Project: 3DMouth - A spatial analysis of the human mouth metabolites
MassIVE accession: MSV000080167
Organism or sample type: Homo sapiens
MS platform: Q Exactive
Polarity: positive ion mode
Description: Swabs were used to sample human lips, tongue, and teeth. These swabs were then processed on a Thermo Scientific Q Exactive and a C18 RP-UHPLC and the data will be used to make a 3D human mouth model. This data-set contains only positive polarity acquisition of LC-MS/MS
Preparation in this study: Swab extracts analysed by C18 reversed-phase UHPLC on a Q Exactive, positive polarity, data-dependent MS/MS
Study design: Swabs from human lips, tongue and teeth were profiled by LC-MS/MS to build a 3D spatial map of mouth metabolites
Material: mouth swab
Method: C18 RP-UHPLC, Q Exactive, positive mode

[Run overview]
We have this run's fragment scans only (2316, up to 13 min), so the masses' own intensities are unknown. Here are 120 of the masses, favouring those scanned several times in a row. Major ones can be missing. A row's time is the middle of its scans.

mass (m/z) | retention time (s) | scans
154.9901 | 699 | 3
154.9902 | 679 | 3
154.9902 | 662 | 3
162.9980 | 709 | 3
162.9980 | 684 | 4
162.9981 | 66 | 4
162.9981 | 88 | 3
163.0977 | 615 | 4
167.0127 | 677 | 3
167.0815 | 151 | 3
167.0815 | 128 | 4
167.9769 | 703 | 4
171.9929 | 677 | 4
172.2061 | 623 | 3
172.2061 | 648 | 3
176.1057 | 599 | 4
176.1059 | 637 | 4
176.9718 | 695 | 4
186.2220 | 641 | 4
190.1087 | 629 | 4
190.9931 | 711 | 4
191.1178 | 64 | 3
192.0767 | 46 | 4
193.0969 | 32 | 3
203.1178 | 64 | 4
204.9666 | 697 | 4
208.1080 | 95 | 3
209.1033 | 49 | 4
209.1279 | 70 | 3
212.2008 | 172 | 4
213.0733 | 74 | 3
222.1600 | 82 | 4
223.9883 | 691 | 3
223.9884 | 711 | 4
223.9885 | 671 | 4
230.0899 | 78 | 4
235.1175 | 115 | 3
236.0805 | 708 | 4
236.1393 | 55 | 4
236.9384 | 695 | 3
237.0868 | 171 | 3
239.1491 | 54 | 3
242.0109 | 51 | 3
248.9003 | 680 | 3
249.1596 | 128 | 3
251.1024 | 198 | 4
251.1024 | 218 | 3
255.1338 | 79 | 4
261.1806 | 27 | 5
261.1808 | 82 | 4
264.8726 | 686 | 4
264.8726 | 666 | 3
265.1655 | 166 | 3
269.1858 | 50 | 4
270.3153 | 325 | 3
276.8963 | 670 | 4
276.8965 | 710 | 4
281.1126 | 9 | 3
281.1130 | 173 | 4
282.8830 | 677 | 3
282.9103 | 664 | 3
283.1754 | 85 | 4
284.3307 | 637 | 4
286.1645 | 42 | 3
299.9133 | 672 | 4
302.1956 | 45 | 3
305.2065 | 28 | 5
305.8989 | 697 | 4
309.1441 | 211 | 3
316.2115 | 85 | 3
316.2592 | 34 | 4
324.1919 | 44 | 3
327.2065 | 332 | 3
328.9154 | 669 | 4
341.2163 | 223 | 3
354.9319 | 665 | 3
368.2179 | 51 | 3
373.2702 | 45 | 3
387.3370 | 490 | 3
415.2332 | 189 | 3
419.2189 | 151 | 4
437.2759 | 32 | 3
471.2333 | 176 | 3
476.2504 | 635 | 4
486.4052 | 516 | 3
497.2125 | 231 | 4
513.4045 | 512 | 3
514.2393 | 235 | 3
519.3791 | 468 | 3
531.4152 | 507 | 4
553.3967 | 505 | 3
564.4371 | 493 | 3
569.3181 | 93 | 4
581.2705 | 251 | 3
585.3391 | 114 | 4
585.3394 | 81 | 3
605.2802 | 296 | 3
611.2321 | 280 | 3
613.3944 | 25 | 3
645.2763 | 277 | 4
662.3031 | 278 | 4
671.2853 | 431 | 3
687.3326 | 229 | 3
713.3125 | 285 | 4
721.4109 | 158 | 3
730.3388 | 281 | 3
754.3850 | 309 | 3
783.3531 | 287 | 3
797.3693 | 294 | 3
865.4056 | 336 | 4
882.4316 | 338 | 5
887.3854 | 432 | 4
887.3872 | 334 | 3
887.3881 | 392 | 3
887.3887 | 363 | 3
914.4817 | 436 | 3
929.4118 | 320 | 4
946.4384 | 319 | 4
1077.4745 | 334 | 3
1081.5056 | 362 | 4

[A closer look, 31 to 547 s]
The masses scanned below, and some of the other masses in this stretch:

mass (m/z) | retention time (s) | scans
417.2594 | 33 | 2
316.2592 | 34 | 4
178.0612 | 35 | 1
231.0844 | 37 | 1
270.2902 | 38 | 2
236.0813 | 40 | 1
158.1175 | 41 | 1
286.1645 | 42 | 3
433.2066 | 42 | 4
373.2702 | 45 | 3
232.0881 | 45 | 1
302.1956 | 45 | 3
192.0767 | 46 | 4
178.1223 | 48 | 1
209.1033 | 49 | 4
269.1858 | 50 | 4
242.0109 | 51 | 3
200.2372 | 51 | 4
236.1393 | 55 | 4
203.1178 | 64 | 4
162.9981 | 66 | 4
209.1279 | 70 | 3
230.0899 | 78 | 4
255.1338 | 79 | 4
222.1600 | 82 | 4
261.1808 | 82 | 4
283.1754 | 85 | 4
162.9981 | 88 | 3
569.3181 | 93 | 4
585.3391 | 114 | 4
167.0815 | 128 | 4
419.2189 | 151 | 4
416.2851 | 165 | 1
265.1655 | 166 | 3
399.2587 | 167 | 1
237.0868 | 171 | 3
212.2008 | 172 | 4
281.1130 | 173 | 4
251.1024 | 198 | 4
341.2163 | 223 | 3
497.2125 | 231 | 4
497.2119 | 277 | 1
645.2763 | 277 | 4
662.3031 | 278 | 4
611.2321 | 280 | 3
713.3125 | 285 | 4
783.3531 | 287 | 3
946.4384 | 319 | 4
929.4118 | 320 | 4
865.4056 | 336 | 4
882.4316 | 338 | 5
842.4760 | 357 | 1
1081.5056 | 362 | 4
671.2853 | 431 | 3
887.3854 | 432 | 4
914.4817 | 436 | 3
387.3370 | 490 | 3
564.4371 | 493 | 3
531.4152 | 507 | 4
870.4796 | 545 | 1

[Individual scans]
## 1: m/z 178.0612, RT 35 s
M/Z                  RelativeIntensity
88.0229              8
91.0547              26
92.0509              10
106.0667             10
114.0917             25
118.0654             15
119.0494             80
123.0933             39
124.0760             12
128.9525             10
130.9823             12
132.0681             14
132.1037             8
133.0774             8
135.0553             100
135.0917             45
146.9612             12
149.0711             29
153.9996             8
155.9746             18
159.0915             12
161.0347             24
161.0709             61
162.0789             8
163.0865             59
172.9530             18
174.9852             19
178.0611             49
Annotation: Composition C8H8N3O2+; not identified further.

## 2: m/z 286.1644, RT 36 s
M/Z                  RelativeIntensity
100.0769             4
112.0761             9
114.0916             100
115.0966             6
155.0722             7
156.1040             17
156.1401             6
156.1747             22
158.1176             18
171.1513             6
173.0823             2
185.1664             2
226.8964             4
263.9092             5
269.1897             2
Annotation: Ranked ion formulas (unconfirmed): C14H24NO5+ 0.66. If C14H24NO5+: assigned product ions: 158.1176 C8H16NO2+, 156.1747 C10H22N+, 114.0916 C6H12NO+, 112.0761 C6H10NO+, 100.0769 C5H10NO+. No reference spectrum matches.

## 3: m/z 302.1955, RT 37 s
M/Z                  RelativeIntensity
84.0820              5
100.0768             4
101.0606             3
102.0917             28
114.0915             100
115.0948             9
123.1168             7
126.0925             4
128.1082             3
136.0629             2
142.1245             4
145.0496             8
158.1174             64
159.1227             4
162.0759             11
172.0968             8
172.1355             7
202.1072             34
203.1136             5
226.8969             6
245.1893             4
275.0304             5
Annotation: Ranked ion formulas (unconfirmed): C15H28NO5+ 0.71. If right, neutral C15H27NO5, [M+H]+. If C15H28NO5+: assigned ions: 202.1072 C9H16NO4+, 172.0968 C8H14NO3+, 162.0759 C6H12NO4+, 158.1174 C8H16NO2+, 145.0496 C6H9O4+, 126.0925 C7H12NO+, 123.1168 C9H15+, 114.0915 C6H12NO+, 102.0917 C5H12NO+, 84.0820 C5H10N+. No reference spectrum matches.

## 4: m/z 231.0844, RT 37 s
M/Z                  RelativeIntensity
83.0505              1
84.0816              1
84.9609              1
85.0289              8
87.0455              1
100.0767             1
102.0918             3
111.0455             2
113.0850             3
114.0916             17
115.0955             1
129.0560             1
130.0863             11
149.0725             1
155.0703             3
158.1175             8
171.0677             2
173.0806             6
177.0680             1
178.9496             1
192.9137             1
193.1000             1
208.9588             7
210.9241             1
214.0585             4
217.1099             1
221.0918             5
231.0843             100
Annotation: Tentative composition C9H12N4NaO2+. A better scan would help confirm this.

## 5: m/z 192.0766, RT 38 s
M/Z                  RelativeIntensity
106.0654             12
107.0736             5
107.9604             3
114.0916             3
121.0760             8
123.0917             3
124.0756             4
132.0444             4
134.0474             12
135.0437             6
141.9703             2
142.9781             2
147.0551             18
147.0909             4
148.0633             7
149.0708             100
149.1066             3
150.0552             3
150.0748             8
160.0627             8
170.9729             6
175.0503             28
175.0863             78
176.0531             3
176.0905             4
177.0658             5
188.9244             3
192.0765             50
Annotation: Ion C9H10N3O2+, likely [M+H]+ of C9H9N3O2; structure open.
Peak assignments:
  106.0654 C7H8N+ (loss of C2H2N2O2)
  121.0760 C7H9N2+ (loss of C2HNO2)
  124.0756 C7H10NO+ (loss of C2N2O)
  134.0474 C7H6N2O+•
  135.0437 C8H7O2+ (loss of CH3N3)
  147.0551 C8H7N2O+ (loss of CH3NO)
  149.0708 C8H9N2O+ (loss of HNCO)
  175.0503 C9H7N2O2+ (loss of NH3)
  192.0765 C9H10N3O2+ precursor

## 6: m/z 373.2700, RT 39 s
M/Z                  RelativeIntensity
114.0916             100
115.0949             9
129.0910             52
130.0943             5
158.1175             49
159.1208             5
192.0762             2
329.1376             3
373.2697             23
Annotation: Ranked ion formulas (unconfirmed): C19H37N2O5+ 0.71. If right, neutral C19H36N2O5, [M+H]+. If C19H37N2O5+: assigned product ions: 158.1175 C8H16NO2+, 129.0910 C7H13O2+, 114.0916 C6H12NO+. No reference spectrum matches.

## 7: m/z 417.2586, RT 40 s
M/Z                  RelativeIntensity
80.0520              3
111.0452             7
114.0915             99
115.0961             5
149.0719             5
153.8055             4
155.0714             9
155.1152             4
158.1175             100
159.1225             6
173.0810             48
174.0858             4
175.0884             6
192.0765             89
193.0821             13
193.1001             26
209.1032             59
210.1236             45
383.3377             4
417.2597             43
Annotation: Small ions: 111.0452 C6H7O2+. Formula: undetermined. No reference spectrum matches.

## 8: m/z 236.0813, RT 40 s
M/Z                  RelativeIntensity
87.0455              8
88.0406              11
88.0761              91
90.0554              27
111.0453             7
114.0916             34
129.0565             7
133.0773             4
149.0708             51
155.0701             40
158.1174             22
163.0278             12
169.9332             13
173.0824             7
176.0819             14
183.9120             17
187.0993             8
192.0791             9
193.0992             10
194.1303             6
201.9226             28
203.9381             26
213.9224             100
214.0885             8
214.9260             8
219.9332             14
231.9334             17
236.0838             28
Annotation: Small ions: 111.0453 C6H7O2+, 90.0554 C3H8NO2+, 88.0761 C4H10NO+, 88.0406 C3H6NO2+. Formula: undetermined. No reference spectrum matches.

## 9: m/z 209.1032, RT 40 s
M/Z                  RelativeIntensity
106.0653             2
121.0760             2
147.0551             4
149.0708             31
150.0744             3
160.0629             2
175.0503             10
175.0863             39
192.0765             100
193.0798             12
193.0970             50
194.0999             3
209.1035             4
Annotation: Comes out with scan 5, and the two masses fit one molecule, C9H9N3O2, as [M+H]+ there and [M+NH4]+ here. The ion is then C9H13N4O2+.
Peak assignments:
  149.0708 C8H9N2O+ (loss of CH4N2O)
  192.0765 C9H10N3O2+ (loss of NH3)
  209.1035 C9H13N4O2+ precursor
Ranked candidates for C9H12N4O2 [M+H]+:
  [3-(carbamoylamino)-4-methylphenyl]urea, Cc1ccc(NC(N)=O)cc1NC(N)=O (41%)
  [3-(carbamoylamino)-2-methylphenyl]urea, Cc1c(NC(N)=O)cccc1NC(N)=O (3%)
  other (56%)

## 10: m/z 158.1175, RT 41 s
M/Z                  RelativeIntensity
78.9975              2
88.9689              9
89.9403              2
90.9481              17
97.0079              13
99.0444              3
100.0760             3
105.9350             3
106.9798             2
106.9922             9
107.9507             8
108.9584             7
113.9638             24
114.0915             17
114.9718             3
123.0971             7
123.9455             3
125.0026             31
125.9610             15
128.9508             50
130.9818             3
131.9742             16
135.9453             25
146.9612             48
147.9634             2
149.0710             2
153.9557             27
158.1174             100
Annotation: Composition C8H16NO2+; not identified further. A better scan would help confirm this. Much of the strong signal is not assigned to this ion.

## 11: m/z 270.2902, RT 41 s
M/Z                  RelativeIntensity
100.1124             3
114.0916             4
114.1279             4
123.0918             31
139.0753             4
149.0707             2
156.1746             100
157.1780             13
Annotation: Tentative composition C16H36N3+.
Peak assignments:
  156.1746 C10H22N+

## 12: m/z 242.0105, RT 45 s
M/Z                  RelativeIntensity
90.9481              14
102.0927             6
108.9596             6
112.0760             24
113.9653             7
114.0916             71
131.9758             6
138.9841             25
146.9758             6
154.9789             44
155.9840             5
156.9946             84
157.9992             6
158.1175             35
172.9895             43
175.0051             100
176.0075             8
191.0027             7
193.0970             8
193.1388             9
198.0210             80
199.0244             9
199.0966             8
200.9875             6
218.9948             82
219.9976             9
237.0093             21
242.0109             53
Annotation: Reads as iron adduct ion (FeC8H12NO4+).

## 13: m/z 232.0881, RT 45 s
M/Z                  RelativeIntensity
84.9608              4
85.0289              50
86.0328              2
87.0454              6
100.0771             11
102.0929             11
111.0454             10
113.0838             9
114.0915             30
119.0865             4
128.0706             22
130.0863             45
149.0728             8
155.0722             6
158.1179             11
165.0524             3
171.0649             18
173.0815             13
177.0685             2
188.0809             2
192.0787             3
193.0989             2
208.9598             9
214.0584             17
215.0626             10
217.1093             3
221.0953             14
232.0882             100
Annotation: Tentative composition C9H12N4NaO2+. The selected precursor is its M+1 isotope peak.

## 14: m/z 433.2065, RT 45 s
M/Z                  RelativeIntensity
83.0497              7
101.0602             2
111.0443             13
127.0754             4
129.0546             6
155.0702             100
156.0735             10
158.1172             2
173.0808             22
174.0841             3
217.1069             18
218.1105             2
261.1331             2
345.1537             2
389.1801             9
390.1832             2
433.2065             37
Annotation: [M+H]+ of C20H32O10; best candidate, uncertain: 1,4,7,14,17,20-hexaoxacyclohexacosane-8,13,21,26-tetrone, O=C1CCCCC(=O)OCCOCCOC(=O)CCCCC(=O)OCCOCCO1.
Peak assignments:
  83.0497 C5H7O+
  111.0443 C6H7O2+
  127.0754 C7H11O2+
  129.0546 C6H9O3+
  173.0808 C8H13O4+
  217.1069 C10H17O5+
  389.1801 C18H29O9+ (loss of C2H4O)
  433.2065 C20H33O10+ precursor
Ranked candidates for C20H32O10 [M+H]+:
  1,4,7,14,17,20-hexaoxacyclohexacosane-8,13,21,26-tetrone, O=C1CCCCC(=O)OCCOCCOC(=O)CCCCC(=O)OCCOCCO1 (67%)
  other (33%)

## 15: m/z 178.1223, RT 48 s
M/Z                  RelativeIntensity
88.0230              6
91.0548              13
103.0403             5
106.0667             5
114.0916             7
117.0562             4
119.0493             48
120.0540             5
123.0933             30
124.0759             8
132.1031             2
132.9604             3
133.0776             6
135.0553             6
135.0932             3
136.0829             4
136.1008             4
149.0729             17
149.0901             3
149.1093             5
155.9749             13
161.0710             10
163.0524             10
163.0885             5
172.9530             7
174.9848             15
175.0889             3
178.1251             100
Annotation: Neutral losses: C3H9N to 119.0493. Small ions: 91.0548 C7H7+. Commonly read as 91.0548 (benzyl or tropylium), though other structures fit. Formula: undetermined. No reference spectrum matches.

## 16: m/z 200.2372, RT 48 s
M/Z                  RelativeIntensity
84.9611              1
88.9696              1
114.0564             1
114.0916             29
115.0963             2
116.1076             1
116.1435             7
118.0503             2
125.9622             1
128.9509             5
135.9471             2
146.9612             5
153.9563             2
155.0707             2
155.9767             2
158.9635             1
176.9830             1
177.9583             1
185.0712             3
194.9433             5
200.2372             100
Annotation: Tentative composition C13H30N+.

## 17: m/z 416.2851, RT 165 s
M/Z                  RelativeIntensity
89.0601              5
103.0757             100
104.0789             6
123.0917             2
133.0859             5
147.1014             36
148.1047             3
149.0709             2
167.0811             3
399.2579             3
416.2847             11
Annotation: Likely COCCOCCOCCOCCOCCOCCOCCOCCOC (C18H38O9, [M+NH4]+).
Peak assignments:
  89.0601 C4H9O2+
  103.0757 C5H11O2+
  133.0859 C6H13O3+
  147.1014 C7H15O3+
  416.2847 C18H42NO9+ precursor
Ranked candidates for C18H38O9 [M+NH4]+:
  COCCOCCOCCOCCOCCOCCOCCOCCOC (79%)
  other (21%)

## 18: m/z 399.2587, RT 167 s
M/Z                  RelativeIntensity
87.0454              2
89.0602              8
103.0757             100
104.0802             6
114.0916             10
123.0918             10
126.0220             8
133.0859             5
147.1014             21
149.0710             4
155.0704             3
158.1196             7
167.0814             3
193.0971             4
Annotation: Appears at about the same time as scan 17, and together they fit one molecule, C18H38O9, as [M+NH4]+ there and [M+H]+ here. [M+H]+ of C18H38O9; best candidate, uncertain: COCCOCCOCCOCCOCCOCCOCCOCCOC. Class: Organooxygen compounds.
Peak assignments:
  89.0602 C4H9O2+
  103.0757 C5H11O2+
  133.0859 C6H13O3+
  147.1014 C7H15O3+
Ranked candidates for C18H38O9 [M+H]+:
  COCCOCCOCCOCCOCCOCCOCCOCCOC (57%)
  other (43%)

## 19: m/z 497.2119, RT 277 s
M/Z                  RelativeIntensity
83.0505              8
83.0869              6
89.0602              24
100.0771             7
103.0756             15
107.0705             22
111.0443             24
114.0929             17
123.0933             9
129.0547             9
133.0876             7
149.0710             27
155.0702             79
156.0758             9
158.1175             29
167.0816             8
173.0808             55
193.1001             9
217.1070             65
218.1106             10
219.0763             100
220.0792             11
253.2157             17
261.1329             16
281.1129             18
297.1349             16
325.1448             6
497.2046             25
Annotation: Reads as magnesium adduct ion (MgC17H37N4O9S+).

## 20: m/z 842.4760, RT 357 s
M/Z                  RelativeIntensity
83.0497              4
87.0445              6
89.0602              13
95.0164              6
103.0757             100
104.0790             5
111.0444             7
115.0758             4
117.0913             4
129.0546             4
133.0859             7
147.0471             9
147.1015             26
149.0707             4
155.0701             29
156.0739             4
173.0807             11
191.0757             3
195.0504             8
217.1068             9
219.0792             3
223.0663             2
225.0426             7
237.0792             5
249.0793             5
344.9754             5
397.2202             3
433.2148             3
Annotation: Small ions: 89.0602 C4H9O2+, 87.0445 C4H7O2+. Formula: undetermined. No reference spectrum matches.

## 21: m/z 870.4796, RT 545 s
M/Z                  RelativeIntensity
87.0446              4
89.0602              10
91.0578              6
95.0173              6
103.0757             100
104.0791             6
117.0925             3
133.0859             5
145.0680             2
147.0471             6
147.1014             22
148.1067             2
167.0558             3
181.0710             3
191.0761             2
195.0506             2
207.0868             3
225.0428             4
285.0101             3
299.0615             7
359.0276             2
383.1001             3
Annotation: Tentative composition C44H72NO16+.
Peak assignments:
  89.0602 C4H9O2+
  103.0757 C5H11O2+
  133.0859 C6H13O3+
  147.1014 C7H15O3+
  299.0615 C9H15O11+

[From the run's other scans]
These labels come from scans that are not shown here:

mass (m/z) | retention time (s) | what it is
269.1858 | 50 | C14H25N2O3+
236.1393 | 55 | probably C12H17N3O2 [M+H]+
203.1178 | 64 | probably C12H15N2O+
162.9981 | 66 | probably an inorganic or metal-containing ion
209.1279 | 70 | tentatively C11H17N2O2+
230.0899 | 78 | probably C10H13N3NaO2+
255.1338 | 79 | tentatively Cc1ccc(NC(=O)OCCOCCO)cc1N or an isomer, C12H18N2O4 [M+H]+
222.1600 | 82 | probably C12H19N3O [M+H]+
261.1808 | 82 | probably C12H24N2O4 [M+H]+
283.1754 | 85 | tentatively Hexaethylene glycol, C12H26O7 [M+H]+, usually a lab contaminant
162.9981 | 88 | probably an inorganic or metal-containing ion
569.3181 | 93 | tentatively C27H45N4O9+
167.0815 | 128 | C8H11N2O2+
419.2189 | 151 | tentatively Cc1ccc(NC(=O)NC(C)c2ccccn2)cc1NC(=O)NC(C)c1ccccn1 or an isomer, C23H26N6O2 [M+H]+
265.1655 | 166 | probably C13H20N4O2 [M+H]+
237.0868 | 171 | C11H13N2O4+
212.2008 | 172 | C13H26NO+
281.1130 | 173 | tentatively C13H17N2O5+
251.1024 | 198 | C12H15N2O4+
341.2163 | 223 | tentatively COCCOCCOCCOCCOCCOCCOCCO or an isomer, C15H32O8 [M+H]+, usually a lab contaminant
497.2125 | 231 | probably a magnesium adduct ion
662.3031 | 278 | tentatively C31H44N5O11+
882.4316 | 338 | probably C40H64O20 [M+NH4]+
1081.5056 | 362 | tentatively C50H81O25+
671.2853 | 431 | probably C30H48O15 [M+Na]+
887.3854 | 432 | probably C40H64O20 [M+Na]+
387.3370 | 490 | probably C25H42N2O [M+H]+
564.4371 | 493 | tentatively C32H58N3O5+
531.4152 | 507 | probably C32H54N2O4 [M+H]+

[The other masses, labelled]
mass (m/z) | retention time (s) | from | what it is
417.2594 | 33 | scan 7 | no label
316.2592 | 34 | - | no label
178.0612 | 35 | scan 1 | probably C8H8N3O2+
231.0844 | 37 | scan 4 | tentatively C9H12N4NaO2+
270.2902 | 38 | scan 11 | tentatively C16H36N3+
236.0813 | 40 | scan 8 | no label
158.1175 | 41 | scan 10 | probably C8H16NO2+ (the spectrum may be mixed)
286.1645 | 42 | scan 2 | no label
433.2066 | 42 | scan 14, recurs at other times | tentatively 1,4,7,14,17,20-hexaoxacyclohexacosane-8,13,21,26-tetrone, C20H32O10 [M+H]+, usually a lab contaminant (perhaps background, or a peak's tail)
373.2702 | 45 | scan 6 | no label
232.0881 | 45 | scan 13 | perhaps an isotope peak of C9H12N4NaO2+
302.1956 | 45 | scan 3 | no label
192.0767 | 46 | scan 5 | probably C9H9N3O2 [M+H]+
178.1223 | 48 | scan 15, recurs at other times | no label (perhaps background, or a peak's tail)
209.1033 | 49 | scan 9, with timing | probably [M+NH4]+ of the molecule that gives 192.0767 (C9H9N3O2)
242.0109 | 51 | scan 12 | probably an iron adduct ion
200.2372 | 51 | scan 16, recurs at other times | tentatively C13H30N+ (perhaps background, or a peak's tail)
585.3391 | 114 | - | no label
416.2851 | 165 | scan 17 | likely COCCOCCOCCOCCOCCOCCOCCOCCOC, C18H38O9 [M+NH4]+, usually a lab contaminant
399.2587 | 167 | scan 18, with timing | probably [M+H]+ of the molecule that gives 416.2851 (likely COCCOCCOCCOCCOCCOCCOCCOCCOC), usually a lab contaminant
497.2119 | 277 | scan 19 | probably a magnesium adduct ion
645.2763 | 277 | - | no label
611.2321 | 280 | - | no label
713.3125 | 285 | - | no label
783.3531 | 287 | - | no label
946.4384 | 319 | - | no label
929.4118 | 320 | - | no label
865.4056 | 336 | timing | probably [M+H]+ of the molecule that gives 882.4316 (C40H64O20)
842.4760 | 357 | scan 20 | no label
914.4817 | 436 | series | probably an ethoxylated polymer, in a series 44.026 Da apart in neutral mass
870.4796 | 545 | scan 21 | tentatively C44H72NO16+

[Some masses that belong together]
- At 46 s, 2 masses probably come from one molecule, C9H9N3O2: 192.0767 [M+H]+ and 209.1033 [M+NH4]+.
- At 165 s, 2 masses probably come from one molecule, likely COCCOCCOCCOCCOCCOCCOCCOCCOC (C18H38O9), usually a lab contaminant: 416.2851 [M+NH4]+ and 399.2587 [M+H]+.
- At 338 s, 2 masses probably come from one molecule, C40H64O20: 882.4316 [M+NH4]+ and 865.4056 [M+H]+.